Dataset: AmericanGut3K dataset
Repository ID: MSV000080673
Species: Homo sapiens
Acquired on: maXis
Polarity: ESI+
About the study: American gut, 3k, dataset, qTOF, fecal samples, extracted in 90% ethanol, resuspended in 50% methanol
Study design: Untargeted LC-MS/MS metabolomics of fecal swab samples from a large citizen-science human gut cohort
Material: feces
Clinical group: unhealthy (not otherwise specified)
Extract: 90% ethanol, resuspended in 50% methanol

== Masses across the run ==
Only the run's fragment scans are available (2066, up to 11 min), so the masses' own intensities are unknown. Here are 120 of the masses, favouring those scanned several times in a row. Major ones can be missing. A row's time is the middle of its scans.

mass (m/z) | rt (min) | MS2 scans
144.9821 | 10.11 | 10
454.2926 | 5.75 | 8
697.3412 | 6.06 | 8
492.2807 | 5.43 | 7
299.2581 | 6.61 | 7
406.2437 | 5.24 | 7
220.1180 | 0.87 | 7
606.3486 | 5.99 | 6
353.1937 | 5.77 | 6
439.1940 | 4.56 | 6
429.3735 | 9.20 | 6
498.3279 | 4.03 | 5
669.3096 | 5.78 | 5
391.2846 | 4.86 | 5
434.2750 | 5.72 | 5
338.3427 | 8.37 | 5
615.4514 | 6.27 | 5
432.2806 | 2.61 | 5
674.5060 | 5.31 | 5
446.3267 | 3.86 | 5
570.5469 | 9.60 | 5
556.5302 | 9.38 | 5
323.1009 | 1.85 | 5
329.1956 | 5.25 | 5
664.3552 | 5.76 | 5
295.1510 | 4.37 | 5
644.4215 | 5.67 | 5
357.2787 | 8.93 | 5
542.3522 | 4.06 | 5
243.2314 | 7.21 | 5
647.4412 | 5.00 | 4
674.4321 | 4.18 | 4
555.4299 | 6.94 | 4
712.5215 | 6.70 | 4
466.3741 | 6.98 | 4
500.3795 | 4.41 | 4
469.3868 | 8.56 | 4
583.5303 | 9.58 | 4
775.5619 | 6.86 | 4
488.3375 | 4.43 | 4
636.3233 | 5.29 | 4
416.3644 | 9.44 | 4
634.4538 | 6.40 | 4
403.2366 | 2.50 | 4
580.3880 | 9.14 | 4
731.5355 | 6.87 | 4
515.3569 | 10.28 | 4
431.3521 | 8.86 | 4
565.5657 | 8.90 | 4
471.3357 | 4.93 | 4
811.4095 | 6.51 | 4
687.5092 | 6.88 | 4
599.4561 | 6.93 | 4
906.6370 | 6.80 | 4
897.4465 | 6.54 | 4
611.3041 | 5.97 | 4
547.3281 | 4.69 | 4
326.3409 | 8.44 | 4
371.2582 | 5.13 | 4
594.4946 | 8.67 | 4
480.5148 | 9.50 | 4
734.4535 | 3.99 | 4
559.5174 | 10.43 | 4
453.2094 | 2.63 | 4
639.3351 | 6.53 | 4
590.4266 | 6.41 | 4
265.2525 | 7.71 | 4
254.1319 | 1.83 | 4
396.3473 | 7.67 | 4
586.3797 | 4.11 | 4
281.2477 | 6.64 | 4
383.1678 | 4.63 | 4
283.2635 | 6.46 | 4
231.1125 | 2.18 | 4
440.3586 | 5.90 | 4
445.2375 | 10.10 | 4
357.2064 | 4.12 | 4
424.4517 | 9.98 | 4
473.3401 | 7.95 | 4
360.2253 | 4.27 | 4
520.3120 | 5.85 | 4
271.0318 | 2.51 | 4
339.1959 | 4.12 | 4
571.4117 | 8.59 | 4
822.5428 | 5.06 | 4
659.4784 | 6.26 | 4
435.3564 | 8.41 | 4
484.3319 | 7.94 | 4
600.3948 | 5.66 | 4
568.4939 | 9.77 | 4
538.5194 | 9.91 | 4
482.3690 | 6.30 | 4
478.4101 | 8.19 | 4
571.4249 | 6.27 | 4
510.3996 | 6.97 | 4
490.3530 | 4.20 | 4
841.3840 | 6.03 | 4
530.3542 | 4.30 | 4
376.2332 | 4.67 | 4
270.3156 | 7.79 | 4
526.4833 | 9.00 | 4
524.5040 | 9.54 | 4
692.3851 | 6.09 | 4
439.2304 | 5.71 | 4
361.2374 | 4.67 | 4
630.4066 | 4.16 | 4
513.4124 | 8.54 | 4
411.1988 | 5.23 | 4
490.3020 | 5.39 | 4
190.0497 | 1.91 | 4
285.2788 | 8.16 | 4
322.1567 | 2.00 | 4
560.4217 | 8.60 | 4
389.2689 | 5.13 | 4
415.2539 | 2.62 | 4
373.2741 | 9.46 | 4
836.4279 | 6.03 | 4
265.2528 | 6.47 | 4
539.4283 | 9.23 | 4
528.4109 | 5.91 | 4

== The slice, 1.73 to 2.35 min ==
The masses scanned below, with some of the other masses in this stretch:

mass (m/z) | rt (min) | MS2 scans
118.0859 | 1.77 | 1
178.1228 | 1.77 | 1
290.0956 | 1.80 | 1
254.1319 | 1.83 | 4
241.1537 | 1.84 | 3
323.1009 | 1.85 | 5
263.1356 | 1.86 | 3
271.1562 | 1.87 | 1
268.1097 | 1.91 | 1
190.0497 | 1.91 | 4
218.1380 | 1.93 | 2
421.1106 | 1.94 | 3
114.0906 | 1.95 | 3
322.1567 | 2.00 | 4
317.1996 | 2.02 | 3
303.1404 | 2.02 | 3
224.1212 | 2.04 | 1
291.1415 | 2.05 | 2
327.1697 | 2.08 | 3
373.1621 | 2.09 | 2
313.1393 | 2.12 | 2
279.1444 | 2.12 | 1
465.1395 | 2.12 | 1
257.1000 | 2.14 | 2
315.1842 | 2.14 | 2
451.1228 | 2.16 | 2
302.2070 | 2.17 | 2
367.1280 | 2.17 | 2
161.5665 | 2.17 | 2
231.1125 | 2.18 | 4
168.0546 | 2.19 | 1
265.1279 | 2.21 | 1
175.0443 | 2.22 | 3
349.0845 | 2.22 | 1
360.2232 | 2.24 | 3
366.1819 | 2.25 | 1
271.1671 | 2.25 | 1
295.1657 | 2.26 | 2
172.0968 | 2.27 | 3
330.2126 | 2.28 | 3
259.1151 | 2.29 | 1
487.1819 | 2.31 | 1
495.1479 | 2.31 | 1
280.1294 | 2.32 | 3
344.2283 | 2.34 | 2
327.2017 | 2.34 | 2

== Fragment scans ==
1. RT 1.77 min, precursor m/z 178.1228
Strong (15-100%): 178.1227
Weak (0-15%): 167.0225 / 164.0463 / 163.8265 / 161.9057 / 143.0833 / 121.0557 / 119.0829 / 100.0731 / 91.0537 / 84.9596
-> Ion formula probably C11H16NO+.

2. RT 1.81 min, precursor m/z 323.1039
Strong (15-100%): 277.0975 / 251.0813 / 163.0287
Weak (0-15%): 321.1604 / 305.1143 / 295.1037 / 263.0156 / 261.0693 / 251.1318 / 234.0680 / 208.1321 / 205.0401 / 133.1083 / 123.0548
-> Likely formula C18H14N2O4 ([M+H]+, ion C18H15N2O4+). This scan alone may not settle the call.
Fragment ions: m/z 123.0548 C6H7N2O+ | m/z 234.0680 C16H10O2+• | m/z 251.0813 C15H11N2O2+ | m/z 277.0975 C17H13N2O2+

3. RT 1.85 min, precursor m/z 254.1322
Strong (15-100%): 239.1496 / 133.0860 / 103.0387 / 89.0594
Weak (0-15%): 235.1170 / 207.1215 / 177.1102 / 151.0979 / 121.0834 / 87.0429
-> Fragments with one fitting formula: 87.0429 C4H7O2+.

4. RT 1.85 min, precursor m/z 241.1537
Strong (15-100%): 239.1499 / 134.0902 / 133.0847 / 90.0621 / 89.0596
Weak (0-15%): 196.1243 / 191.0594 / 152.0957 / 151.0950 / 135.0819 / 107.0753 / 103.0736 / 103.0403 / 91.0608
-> Ion formula probably C12H21N2O3+. This scan alone may not settle the call.

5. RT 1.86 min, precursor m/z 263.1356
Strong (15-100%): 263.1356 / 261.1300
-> Ion formula probably C12H20N2NaO3+. Another ion of the same compound would help confirm this.

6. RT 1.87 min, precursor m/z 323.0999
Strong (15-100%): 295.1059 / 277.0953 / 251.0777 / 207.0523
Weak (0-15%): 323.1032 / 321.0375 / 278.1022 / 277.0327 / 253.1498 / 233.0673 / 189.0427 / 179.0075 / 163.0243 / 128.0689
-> Tentatively CC(C)(C)c1onc(OCP(=O)(O)O)c1CC(N)C(=O)O (C11H19N2O7P, [M+H]+). This scan alone may not settle the call.
Fragment ions: m/z 189.0427 C6H10N2O3P+ | m/z 207.0523 C6H12N2O4P+ | m/z 233.0673 C8H14N2O4P+ | m/z 251.0777 C8H16N2O5P+ | m/z 277.0953 C10H18N2O5P+ | m/z 295.1059 C10H20N2O6P+ | m/z 323.1032 C11H20N2O7P+ (precursor)
Ranked candidates for C11H19N2O7P [M+H]+: CC(C)(C)c1onc(OCP(=O)(O)O)c1CC(N)C(=O)O: 0.66 | other: 0.34

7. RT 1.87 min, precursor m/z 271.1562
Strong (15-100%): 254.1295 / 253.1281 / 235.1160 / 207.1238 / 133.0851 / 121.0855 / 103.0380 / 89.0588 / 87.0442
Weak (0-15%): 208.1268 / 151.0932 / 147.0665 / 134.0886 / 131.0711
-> Fragments with one fitting formula: 121.0855 C5H13O3+.

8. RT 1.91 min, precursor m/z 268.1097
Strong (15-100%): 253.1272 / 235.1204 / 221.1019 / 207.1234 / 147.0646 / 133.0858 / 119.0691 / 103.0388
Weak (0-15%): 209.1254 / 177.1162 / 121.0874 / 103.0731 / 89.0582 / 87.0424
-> No confident match or formula.

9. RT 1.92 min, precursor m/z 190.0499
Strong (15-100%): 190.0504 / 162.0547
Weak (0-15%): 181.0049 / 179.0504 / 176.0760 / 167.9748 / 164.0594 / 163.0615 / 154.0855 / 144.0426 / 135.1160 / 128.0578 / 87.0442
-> [M+H]+ of C10H7NO3, probably Kynurenic acid, O=C(O)c1cc(=O)c2ccccc2[nH]1. Class: Quinolines and derivatives. This scan alone may not settle the call.
Fragment ions: m/z 162.0547 C9H8NO2+ | m/z 190.0504 C10H8NO3+ (precursor)
Ranked candidates for C10H7NO3 [M+H]+: Kynurenic acid, O=C(O)c1cc(=O)c2ccccc2[nH]1: 0.74 | 8-hydroxy-2-quinolinecarboxylic acid, O=C(O)c1ccc2cccc(O)c2n1: 0.05 | other: 0.21

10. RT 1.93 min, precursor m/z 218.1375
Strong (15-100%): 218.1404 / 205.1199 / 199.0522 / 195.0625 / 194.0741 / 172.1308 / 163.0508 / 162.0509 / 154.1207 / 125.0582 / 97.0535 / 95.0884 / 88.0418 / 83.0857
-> Ion formula probably C10H20NO4+.

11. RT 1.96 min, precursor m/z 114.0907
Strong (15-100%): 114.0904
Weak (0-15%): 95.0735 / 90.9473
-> The ion is C6H12NO+. This scan alone may not settle the call.

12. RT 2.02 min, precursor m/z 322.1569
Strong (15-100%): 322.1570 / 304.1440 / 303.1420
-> Ion formula probably C19H20N3O2+. This scan alone may not settle the call.

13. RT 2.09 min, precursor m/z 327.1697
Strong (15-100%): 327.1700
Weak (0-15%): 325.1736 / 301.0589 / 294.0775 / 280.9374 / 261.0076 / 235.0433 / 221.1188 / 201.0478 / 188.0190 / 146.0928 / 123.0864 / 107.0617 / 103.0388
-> Ion formula probably C19H23N2O3+.

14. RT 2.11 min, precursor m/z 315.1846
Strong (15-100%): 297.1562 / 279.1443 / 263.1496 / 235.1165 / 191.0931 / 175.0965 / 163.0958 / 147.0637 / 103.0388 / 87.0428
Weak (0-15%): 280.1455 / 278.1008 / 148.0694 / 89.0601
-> Fragments with one fitting formula: 103.0388 C4H7O3+, 89.0601 C4H9O2+, 87.0428 C4H7O2+.

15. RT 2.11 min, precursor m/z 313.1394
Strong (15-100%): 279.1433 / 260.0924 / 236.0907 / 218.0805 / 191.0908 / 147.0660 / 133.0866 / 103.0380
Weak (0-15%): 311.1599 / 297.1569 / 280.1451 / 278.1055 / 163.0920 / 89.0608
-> The ion is C14H21N2O6+. Another ion of the same compound would help confirm this.

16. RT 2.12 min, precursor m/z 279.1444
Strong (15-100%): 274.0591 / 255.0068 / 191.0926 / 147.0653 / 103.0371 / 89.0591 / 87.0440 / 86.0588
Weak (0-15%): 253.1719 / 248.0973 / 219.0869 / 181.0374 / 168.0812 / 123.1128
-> Ion formula probably C12H23O7+. This scan alone may not settle the call.

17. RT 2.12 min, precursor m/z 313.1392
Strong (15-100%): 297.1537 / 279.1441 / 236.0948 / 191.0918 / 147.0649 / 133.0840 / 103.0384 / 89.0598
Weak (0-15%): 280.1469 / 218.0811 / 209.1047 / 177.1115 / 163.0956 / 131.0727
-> The ion is C14H21N2O6+. Another ion of the same compound would help confirm this.
Fragment ions: m/z 89.0598 C4H9O2+ | m/z 103.0384 C4H7O3+ | m/z 131.0727 C9H9N+• | m/z 147.0649 C6H11O4+ | m/z 163.0956 C7H15O4+ | m/z 191.0918 C8H15O5+ | m/z 218.0811 C12H12NO3+

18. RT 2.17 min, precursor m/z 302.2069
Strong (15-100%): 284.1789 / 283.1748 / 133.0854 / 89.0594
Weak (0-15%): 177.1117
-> Reads as magnesium adduct ion (MgC16H31O2Na+).

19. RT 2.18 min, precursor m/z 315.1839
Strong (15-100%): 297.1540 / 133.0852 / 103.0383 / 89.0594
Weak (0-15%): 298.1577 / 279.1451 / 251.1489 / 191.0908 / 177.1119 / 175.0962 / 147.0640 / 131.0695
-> Reads as magnesium adduct ion (MgC15H31O3S+).

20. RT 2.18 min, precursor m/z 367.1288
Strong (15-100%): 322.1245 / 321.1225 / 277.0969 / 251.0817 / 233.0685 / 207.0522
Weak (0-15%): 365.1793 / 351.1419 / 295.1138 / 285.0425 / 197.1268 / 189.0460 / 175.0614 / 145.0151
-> Ion formula probably C20H19N2O5+. This scan alone may not settle the call.
Fragment ions: m/z 207.0522 C10H9NO4+• | m/z 233.0685 C12H11NO4+• | m/z 251.0817 C15H11N2O2+ | m/z 277.0969 C17H13N2O2+ | m/z 321.1225 C19H17N2O3+

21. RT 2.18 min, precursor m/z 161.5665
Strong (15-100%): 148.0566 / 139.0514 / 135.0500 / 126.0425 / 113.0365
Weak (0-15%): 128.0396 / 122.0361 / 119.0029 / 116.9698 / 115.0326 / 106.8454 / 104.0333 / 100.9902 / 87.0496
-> No annotation.

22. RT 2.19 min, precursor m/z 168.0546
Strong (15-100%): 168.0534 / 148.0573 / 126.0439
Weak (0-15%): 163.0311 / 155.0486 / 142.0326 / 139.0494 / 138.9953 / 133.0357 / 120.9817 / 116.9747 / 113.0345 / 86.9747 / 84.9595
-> Losses from the precursor: C2H2O to 126.0439.

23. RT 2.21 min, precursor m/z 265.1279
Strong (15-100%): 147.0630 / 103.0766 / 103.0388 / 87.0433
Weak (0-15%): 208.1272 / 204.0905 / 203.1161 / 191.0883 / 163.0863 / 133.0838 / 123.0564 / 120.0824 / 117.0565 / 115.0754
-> Fragments with one fitting formula: 115.0754 C6H11O2+, 103.0388 C4H7O3+, 87.0433 C4H7O2+.

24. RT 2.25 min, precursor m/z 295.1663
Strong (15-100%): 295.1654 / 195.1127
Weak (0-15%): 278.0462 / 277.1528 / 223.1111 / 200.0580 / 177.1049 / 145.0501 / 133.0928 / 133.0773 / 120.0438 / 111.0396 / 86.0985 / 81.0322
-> Ion formula probably C15H23N2O4+. This scan alone may not settle the call.

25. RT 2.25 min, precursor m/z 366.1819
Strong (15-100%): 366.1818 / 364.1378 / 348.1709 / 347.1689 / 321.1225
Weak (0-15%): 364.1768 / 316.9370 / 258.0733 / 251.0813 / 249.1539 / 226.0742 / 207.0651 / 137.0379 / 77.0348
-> Losses from the precursor: C2H7N to 321.1225.

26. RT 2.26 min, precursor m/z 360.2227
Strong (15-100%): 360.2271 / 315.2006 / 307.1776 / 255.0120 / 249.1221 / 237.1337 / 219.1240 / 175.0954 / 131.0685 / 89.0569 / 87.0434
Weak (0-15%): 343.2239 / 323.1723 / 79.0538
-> Losses from the precursor: CH3NO to 315.2006. Fragments with one fitting formula: 87.0434 C4H7O2+, 79.0538 C6H7+.

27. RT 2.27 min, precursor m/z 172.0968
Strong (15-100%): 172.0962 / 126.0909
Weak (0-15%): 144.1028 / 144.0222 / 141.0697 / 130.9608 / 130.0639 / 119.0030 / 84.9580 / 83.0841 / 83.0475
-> Likely formula C8H13NO3 ([M+H]+, ion C8H14NO3+). This scan alone may not settle the call.
Fragment ions: m/z 126.0909 C7H12NO+ | m/z 172.0962 C8H14NO3+ (precursor)

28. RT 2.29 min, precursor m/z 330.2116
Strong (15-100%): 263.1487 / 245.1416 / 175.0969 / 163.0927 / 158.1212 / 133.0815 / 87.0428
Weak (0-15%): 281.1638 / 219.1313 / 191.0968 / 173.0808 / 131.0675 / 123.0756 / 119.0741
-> Fragments with one fitting formula: 87.0428 C4H7O2+.

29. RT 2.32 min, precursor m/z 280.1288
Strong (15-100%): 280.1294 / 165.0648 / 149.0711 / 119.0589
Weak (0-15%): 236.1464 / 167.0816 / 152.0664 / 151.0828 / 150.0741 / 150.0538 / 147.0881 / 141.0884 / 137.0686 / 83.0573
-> Ion formula probably C13H18N3O4+. This scan alone may not settle the call.
Fragment ions: m/z 149.0711 C8H9N2O+ | m/z 150.0538 C8H8NO2+ | m/z 152.0664 C3H10N3O4+ | m/z 165.0648 C8H9N2O2+ | m/z 167.0816 C8H11N2O2+ | m/z 280.1294 C13H18N3O4+ (precursor)
Ranked candidates for C13H17N3O4 [M+H]+: Cc1ncc(CO)c(C=NN2CCCC2C(=O)O)c1O (in silico): 0.10 | other: 0.90

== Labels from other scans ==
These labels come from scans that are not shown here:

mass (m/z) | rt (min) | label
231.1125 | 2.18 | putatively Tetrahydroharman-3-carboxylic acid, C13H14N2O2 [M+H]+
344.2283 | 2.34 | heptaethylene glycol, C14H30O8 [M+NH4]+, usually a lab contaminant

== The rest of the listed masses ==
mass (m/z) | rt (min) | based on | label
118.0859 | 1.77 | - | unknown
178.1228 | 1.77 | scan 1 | tentatively C11H16NO+
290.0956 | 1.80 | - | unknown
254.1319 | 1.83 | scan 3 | unknown
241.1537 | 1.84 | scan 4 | tentatively C12H21N2O3+
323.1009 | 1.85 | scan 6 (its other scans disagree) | tentatively CC(C)(C)c1onc(OCP(=O)(O)O)c1CC(N)C(=O)O, C11H19N2O7P [M+H]+
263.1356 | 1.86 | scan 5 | tentatively C12H20N2NaO3+
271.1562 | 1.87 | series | probably a PEG-type polymer or detergent, in a series with steps of C2H4O
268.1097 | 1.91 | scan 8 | unknown
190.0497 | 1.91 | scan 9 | likely Kynurenic acid, C10H7NO3 [M+H]+
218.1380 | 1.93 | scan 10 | tentatively C10H20NO4+
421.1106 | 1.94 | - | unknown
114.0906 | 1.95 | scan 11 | probably C6H12NO+
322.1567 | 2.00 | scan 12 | tentatively C19H20N3O2+
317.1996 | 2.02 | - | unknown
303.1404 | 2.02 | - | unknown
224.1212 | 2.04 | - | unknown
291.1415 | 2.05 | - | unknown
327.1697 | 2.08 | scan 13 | tentatively C19H23N2O3+
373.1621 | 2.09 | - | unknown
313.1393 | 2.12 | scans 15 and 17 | probably C14H21N2O6+
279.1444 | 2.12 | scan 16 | tentatively C12H23O7+
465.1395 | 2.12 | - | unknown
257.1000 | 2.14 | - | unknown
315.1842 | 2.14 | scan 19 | probably a magnesium adduct ion, in a PEG-type series, so probably a contaminant
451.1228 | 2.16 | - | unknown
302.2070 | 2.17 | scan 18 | probably a magnesium adduct ion
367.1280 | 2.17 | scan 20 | tentatively C20H19N2O5+
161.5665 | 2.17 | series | probably a PEG-type polymer or detergent, in a series with steps of C2H4O
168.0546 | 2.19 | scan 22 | unknown
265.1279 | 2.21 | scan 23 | unknown
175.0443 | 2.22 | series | probably a PEG-type polymer or detergent, in a series with steps of C2H4O
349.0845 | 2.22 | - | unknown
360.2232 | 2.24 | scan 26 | unknown
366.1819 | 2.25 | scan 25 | unknown
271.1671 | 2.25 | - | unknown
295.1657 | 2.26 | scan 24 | tentatively C15H23N2O4+
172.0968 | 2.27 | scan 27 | probably C8H13NO3 [M+H]+
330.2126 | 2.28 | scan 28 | unknown
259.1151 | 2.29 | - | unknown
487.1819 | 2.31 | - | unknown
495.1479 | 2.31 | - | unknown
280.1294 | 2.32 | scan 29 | tentatively C13H18N3O4+
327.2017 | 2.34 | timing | probably [M+H]+ of the molecule that gives 344.2283 (heptaethylene glycol), usually a lab contaminant

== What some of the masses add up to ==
- At 2.34 min, 2 masses probably come from one molecule, heptaethylene glycol (C14H30O8), usually a lab contaminant: 344.2283 [M+NH4]+ and 327.2017 [M+H]+.